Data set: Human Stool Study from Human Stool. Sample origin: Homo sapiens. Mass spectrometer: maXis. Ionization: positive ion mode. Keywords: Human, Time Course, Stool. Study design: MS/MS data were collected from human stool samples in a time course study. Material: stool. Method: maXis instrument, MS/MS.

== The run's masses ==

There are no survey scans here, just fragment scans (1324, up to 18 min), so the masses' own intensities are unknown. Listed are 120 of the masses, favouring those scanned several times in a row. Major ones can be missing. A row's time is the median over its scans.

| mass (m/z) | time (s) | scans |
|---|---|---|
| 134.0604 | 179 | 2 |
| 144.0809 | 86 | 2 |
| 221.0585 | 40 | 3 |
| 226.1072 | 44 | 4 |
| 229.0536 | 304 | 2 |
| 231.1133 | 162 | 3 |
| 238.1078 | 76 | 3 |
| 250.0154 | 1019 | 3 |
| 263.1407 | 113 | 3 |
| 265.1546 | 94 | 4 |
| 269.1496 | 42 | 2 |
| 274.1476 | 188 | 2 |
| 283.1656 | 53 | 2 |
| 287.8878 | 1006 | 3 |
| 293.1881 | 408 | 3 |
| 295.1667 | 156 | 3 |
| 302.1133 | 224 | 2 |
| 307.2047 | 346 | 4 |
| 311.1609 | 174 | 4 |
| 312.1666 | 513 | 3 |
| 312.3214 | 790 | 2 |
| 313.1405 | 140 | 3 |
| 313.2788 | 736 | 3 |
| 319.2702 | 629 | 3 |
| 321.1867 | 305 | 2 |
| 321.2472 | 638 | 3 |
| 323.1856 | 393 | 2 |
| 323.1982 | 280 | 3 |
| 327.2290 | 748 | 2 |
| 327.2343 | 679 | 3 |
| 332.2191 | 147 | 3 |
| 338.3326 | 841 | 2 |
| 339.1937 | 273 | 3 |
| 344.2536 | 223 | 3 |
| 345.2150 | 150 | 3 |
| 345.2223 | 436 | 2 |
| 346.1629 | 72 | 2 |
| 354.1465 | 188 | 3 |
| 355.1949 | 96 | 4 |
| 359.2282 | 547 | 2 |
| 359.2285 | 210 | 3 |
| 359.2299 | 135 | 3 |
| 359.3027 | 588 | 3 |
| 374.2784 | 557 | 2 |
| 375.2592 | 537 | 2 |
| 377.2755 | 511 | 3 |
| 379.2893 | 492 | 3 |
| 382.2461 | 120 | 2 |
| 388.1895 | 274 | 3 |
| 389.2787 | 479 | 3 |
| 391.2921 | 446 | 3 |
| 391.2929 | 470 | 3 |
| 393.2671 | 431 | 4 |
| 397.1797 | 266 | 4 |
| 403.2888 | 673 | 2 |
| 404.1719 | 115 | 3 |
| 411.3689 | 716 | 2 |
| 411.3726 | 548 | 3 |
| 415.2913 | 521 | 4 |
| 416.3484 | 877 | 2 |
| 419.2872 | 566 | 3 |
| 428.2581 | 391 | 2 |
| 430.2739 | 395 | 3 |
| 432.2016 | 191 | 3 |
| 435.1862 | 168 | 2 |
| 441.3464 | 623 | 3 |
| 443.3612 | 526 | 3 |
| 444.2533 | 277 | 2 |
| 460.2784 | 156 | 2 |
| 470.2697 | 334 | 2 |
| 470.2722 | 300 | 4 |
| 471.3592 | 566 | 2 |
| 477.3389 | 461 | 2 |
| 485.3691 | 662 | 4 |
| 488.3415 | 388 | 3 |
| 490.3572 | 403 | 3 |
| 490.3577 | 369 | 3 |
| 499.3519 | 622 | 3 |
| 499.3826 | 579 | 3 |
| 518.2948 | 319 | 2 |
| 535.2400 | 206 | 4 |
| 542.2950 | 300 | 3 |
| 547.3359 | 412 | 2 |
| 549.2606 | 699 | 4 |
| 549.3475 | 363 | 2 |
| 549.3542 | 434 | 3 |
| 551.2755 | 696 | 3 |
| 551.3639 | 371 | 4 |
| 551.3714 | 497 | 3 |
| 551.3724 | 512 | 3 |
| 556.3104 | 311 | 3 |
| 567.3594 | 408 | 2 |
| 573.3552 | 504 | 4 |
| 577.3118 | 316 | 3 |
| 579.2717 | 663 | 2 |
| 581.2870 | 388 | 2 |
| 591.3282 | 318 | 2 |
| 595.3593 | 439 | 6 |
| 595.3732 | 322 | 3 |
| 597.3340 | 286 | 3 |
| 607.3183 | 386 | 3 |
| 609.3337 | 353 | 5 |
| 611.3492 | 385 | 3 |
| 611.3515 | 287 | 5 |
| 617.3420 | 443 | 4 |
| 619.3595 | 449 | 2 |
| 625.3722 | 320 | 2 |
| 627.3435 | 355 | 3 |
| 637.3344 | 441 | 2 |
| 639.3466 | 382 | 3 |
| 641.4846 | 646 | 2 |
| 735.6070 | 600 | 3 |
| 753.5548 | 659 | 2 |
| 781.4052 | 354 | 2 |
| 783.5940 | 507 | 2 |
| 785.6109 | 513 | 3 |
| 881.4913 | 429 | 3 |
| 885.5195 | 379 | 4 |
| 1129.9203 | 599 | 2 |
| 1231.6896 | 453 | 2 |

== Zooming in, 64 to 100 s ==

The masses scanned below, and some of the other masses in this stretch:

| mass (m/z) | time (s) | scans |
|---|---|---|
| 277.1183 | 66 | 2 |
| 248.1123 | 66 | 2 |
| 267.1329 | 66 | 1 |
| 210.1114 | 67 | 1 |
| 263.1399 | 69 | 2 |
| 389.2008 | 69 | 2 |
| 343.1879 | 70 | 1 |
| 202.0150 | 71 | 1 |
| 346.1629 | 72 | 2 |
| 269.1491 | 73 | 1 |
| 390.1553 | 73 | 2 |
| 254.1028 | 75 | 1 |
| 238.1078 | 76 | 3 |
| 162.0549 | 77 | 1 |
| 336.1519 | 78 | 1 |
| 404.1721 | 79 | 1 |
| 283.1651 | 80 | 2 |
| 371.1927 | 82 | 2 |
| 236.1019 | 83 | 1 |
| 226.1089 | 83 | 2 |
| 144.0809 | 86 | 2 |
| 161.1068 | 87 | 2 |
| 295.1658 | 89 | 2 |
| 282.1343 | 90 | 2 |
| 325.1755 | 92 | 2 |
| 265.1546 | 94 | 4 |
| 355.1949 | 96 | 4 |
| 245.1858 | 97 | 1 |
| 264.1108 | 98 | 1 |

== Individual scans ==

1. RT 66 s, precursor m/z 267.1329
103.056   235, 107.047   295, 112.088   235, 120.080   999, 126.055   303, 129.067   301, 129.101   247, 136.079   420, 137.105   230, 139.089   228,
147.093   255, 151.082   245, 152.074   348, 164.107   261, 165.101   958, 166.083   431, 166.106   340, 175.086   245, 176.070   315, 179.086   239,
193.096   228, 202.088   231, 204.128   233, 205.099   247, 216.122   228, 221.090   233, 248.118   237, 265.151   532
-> Mass differences fit C2H6O to 221.090, C3H9NO2 to 176.070.

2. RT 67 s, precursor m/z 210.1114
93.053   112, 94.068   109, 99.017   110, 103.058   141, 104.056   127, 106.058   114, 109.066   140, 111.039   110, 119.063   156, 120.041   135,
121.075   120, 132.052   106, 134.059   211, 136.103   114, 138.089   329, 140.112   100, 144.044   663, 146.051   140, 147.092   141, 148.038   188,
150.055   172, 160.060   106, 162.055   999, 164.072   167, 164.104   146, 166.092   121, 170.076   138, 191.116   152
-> Best ion formula, uncertain: C11H16NO3+. (p = 0.86).
Peak assignments:
- 164.072: C9H10NO2+ (C2H6O lost)
- 162.055: C9H8NO2+
- 150.055: C8H8NO2+ (C3H8O lost)
- 148.038: C8H6NO2+
- 144.044: C9H6NO+
- 134.059: C8H8NO+ (C3H8O2 lost)
- 109.066: C7H9O+
- 93.053: C3H9O3+
Possible structures for C11H15NO3 [M+H]+ (probability):
- 0.25 p-Lactophenetide, CCOc1ccc(NC(=O)C(C)O)cc1
- 0.07 methyl 3-(dimethylamino)-4-methoxybenzoate, COC(=O)c1ccc(OC)c(N(C)C)c1
- 0.68 not listed

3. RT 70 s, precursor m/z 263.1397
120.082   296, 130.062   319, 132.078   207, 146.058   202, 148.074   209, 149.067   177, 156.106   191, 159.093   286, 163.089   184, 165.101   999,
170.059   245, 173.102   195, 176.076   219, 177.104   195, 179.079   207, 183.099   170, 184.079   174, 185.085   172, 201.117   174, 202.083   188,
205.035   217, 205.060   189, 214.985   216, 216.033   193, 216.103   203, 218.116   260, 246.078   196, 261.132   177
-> Formula candidates: C14H19N2O3+, score 0.45. Mass differences fit CH3NO to 218.116.

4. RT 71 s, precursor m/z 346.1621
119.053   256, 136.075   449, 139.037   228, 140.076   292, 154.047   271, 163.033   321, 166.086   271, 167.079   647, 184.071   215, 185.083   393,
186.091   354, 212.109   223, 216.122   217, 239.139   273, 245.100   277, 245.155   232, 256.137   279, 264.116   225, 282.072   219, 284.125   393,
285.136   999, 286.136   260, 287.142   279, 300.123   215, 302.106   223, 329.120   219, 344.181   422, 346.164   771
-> Best ion formula, uncertain: C19H24NO5+. This scan alone may not settle the call. (p = 0.52).
Peak assignments:
- 346.164: C19H24NO5+ precursor
- 302.106: C16H16NO5+ (C3H8 lost)
- 300.123: C17H18NO4+ (C2H6O lost)
- 284.125: C17H18NO3+ (C2H6O2 lost)
- 245.155: C16H21O2+
- 216.122: C10H18NO4+
- 212.109: C14H14NO+
- 186.091: C12H12NO+
- 185.083: C9H13O4+
- 166.086: C9H12NO2+
- 139.037: C7H7O3+
- 136.075: C8H10NO+

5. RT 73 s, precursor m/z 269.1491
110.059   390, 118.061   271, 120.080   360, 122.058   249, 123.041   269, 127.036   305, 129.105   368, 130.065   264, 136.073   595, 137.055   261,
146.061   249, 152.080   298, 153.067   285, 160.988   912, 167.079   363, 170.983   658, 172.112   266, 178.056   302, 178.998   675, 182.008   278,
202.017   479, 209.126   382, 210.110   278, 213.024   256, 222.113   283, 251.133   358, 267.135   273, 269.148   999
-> Mass differences fit C2H4O2 to 209.126.

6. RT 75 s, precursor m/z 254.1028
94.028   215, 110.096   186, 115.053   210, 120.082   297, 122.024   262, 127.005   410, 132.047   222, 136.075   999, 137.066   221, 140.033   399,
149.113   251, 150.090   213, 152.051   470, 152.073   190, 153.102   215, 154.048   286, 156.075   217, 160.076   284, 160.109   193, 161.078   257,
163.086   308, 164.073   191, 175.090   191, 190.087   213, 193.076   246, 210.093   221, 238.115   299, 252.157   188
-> Best ion formula, uncertain: C12H16NO5+. This scan alone may not settle the call. Some main peaks are unassigned, so the spectrum may be mixed.

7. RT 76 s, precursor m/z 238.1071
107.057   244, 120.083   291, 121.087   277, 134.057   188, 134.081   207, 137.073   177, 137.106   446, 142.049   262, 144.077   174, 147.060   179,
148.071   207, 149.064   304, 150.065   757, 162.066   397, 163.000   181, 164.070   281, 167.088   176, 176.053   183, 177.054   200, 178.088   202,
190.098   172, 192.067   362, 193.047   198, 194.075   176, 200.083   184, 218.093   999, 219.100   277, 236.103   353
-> Mass differences fit C2H6O to 192.067, C2H4O2 to 178.088. By mass alone: 134.081 C5H12NO3+.

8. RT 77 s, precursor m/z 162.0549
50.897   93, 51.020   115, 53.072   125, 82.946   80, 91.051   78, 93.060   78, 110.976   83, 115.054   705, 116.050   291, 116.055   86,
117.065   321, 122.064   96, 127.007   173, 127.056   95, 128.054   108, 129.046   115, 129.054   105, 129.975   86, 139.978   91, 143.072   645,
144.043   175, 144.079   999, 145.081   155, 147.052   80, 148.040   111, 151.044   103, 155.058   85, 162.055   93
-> Likely formula C9H7NO2 ([M+H]+, ion C9H8NO2+). Some main peaks are unassigned, so the spectrum may be mixed.

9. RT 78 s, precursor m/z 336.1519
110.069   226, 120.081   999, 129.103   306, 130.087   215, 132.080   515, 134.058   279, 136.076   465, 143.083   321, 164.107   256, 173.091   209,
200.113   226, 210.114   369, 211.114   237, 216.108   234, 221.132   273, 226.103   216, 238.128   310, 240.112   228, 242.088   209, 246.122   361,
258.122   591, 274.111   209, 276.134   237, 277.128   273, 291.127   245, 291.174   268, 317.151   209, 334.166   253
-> Formula candidates: C17H20F2N3O2+, score 0.30. Mass differences fit C2H4O2 to 276.134.

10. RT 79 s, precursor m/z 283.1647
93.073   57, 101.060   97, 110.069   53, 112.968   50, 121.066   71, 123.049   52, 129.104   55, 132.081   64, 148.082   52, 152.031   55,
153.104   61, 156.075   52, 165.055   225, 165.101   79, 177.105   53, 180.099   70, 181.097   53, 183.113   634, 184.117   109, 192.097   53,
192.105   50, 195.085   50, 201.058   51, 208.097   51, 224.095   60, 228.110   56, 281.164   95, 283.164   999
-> Best ion formula, uncertain: C14H23N2O4+. Another ion of the same compound would help confirm this. (p = 0.60).
Peak assignments:
- 283.164: C14H23N2O4+ precursor
- 208.097: C11H14NO3+ (C3H9NO lost)
- 183.113: C9H15N2O2+
- 181.097: C9H13N2O2+
- 165.101: C9H13N2O+
- 165.055: C9H9O3+
- 153.104: C8H13N2O+
- 132.081: C9H10N+
- 129.104: C6H13N2O+
- 121.066: C8H9O+
- 101.060: C5H9O2+

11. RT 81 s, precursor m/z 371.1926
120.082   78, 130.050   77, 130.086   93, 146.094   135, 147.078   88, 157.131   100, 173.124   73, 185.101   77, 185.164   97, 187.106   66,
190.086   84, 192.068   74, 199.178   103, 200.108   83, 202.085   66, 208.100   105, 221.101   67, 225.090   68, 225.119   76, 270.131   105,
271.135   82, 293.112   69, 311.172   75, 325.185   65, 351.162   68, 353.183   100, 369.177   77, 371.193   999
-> Best ion formula, uncertain: C21H27N2O4+. This scan alone may not settle the call. (p = 0.67).
Peak assignments:
- 371.193: C21H27N2O4+ precursor
- 353.183: C21H25N2O3+ (H2O lost)
- 311.172: C19H23N2O2+ (C2H4O2 lost)
- 271.135: C17H19O3+
- 270.131: C20H16N+
- 225.090: C15H13O2+
- 202.085: C12H12NO2+
- 200.108: C13H14NO+
- 190.086: C11H12NO2+
- 187.106: C8H15N2O3+
- 185.164: C10H21N2O+
- 147.078: C5H11N2O3+
- 130.086: C6H12NO2+
- 130.050: C5H8NO3+
- 120.082: C8H10N+

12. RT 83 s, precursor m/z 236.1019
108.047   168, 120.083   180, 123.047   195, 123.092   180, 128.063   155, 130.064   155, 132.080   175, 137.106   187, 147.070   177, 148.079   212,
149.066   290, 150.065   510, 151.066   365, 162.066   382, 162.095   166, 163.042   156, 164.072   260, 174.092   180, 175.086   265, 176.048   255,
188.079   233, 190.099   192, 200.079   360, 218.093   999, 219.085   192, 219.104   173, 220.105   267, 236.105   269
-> Likely formula C11H13N3O3 ([M+H]+, ion C11H14N3O3+). (p = 0.92). Class: Carboxylic acids and derivatives. This scan alone may not settle the call.
Peak assignments:
- 236.105: C11H14N3O3+ precursor
- 218.093: C11H12N3O2+ (H2O lost)
- 190.099: C10H12N3O+ (CH2O2 lost)
- 175.086: C10H11N2O+ (CH3NO2 lost)
- 164.072: C9H10NO2+ (C2H4N2O lost)
- 162.066: C8H8N3O+ (C3H6O2 lost)
- 150.065: C7H8N3O+ (C4H6O2 lost)
- 137.106: C8H13N2+ (C3HNO3 lost)
- 132.080: C9H10N+
- 130.064: C9H8N+
- 123.092: C7H11N2+
- 120.083: C8H10N+
Possible structures for C11H13N3O3 [M+H]+ (probability):
- 0.16 O=C(O)CCCNc1nc2ccc(O)cc2[nH]1 (in silico)
- 0.84 not listed

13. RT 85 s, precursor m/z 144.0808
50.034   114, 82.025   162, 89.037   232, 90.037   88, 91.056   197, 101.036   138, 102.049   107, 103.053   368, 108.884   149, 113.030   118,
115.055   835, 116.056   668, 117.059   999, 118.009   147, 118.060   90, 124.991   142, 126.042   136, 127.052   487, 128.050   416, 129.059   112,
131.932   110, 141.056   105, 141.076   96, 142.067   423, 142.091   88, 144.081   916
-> The ion is C10H10N+.

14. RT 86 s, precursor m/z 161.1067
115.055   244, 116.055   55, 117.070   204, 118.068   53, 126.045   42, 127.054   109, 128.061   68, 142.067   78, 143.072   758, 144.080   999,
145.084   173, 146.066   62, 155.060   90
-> Likely Tryptamine, NCCc1c[nH]c2ccccc12 (C10H12N2, [M+H]+). (p = 0.78). Class: Indoles and derivatives. This scan alone may not settle the call.
Peak assignments:
- 144.080: C10H10N+ (NH3 lost)
- 117.070: C9H9+ (CH4N2 lost)
- 115.055: C9H7+ (CH6N2 lost)
Possible structures for C10H12N2 [M+H]+ (probability):
- 0.78 Tryptamine, NCCc1c[nH]c2ccccc12
- 0.22 not listed

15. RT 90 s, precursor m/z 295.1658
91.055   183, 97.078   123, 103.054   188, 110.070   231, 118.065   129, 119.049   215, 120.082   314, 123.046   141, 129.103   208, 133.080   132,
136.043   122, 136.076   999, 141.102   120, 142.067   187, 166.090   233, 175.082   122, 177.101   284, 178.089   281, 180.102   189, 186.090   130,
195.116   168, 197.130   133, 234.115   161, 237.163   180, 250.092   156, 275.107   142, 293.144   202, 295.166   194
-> Likely formula C15H22N2O4 ([M+H]+, ion C15H23N2O4+). (p = 0.78).
Peak assignments:
- 295.166: C15H23N2O4+ precursor
- 197.130: C10H17N2O2+ (C5H6O2 lost)
- 186.090: C12H12NO+
- 177.101: C10H13N2O+
- 142.067: C10H8N+
- 141.102: C7H13N2O+
- 136.076: C8H10NO+
- 129.103: C6H13N2O+
- 123.046: C7H7O2+
- 120.082: C8H10N+
- 119.049: C8H7O+
- 118.065: C8H8N+
- 103.054: C8H7+
- 97.078: C5H9N2+
- 91.055: C7H7+

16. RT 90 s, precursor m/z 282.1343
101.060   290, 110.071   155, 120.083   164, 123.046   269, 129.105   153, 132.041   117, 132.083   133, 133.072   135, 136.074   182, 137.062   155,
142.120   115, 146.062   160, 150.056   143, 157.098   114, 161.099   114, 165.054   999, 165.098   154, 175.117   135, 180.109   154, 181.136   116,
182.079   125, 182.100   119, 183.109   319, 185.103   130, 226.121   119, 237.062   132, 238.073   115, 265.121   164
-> Best ion formula, uncertain: C14H20NO5+. (p = 0.57).
Peak assignments:
- 238.073: C11H12NO5+ (C3H8 lost)
- 182.100: C6H16NO5+
- 182.079: C9H12NO3+
- 165.054: C9H9O3+
- 150.056: C8H8NO2+
- 136.074: C8H10NO+
- 132.083: C9H10N+
- 123.046: C7H7O2+
- 101.060: C5H9O2+
Possible structures for C14H19NO5 [M+H]+ (probability):
- 0.14 CC(C)(C)OC(=O)NC(Cc1ccc(O)cc1)C(=O)O
- 0.05 COc1ccc(C(NC(=O)OC(C)(C)C)C(=O)O)cc1
- 0.05 COc1ccccc1C(NC(=O)OC(C)(C)C)C(=O)O
- 0.76 not listed

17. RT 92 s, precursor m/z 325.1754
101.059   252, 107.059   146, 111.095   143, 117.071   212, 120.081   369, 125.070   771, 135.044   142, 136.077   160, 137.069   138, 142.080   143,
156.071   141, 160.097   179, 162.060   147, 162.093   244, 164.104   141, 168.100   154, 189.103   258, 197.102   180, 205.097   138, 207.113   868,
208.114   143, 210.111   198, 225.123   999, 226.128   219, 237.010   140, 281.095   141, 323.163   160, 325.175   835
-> Best ion formula, uncertain: C16H25N2O5+. (p = 0.60).
Peak assignments:
- 325.175: C16H25N2O5+ precursor
- 225.123: C11H17N2O3+
- 210.111: C11H16NO3+
- 207.113: C11H15N2O2+
- 205.097: C11H13N2O2+
- 189.103: C11H13N2O+
- 162.093: C10H12NO+
- 160.097: C7H14NO3+
- 137.069: C7H9N2O+
- 136.077: C8H10NO+
- 135.044: C8H7O2+
- 125.070: C6H9N2O+
- 120.081: C8H10N+
- 117.071: C9H9+
- 107.059: C6H7N2+
- 101.059: C5H9O2+

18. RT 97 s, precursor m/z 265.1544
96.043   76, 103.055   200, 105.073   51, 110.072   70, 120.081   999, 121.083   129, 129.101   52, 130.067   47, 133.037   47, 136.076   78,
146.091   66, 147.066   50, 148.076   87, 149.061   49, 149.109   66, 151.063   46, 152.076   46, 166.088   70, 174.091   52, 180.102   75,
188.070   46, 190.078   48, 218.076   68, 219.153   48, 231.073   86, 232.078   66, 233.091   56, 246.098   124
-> Likely formula C14H20N2O3 ([M+H]+, ion C14H21N2O3+). (p = 0.84). Class: Carboxylic acids and derivatives.
Peak assignments:
- 188.070: C11H10NO2+
- 174.091: C11H12NO+ (C3H9NO2 lost)
- 166.088: C9H12NO2+ (C5H9NO lost)
- 149.061: C9H9O2+
- 148.076: C9H10NO+
- 136.076: C8H10NO+
- 129.101: C6H13N2O+
- 120.081: C8H10N+
- 103.055: C8H7+
- 96.043: C5H6NO+

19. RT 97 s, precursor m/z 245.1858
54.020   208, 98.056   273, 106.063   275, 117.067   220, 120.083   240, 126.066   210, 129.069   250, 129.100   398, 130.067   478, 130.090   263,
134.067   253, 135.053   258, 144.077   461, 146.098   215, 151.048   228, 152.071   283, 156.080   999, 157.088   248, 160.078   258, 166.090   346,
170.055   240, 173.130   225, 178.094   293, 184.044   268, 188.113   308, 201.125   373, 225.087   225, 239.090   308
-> Formula candidates: C12H25N2O3+, score 0.12.

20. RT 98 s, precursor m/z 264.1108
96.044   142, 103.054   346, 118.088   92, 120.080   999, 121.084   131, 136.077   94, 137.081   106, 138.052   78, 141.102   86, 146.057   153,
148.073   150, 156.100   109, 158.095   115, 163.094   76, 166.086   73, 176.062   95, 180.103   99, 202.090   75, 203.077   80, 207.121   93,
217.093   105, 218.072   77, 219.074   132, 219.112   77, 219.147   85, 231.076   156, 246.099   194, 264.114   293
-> Mass differences fit H2O to 246.099. By mass alone: 118.088 C5H12NO2+.

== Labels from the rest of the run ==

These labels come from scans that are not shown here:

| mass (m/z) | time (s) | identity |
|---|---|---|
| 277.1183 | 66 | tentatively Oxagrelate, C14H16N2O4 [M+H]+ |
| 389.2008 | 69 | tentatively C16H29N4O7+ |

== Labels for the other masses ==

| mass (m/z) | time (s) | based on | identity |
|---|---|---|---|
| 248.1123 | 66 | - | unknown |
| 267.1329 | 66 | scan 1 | unknown |
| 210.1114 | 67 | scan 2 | tentatively C11H16NO3+ |
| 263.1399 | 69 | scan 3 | unknown |
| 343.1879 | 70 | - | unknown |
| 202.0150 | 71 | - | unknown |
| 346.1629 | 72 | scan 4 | tentatively C19H24NO5+ |
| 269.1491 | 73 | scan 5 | unknown |
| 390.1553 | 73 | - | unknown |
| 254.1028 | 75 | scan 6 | tentatively C12H16NO5+ (the spectrum may be mixed) |
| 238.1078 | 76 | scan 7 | unknown |
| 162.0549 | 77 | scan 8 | probably C9H7NO2 [M+H]+ (the spectrum may be mixed) |
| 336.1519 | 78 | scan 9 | unknown |
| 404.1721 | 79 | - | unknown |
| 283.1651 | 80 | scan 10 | tentatively C14H23N2O4+ |
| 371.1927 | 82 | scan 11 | tentatively C21H27N2O4+ |
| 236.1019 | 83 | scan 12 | probably C11H13N3O3 [M+H]+ |
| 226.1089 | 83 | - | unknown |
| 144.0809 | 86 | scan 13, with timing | probably [M+H-NH3]+ of the molecule that gives 161.1068 (likely Tryptamine) |
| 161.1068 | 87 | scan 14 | likely Tryptamine, C10H12N2 [M+H]+ |
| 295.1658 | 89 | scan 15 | probably C15H22N2O4 [M+H]+ |
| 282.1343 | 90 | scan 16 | tentatively C14H20NO5+ |
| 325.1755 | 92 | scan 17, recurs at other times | tentatively C16H25N2O5+ (perhaps background, or a peak's tail) |
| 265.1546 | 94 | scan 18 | probably C14H20N2O3 [M+H]+ |
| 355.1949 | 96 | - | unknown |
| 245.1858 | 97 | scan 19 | unknown |
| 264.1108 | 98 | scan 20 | unknown |

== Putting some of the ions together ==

- At 87 s, 2 masses probably come from one molecule, likely Tryptamine (C10H12N2): 161.1068 [M+H]+ and 144.0809 [M+H-NH3]+.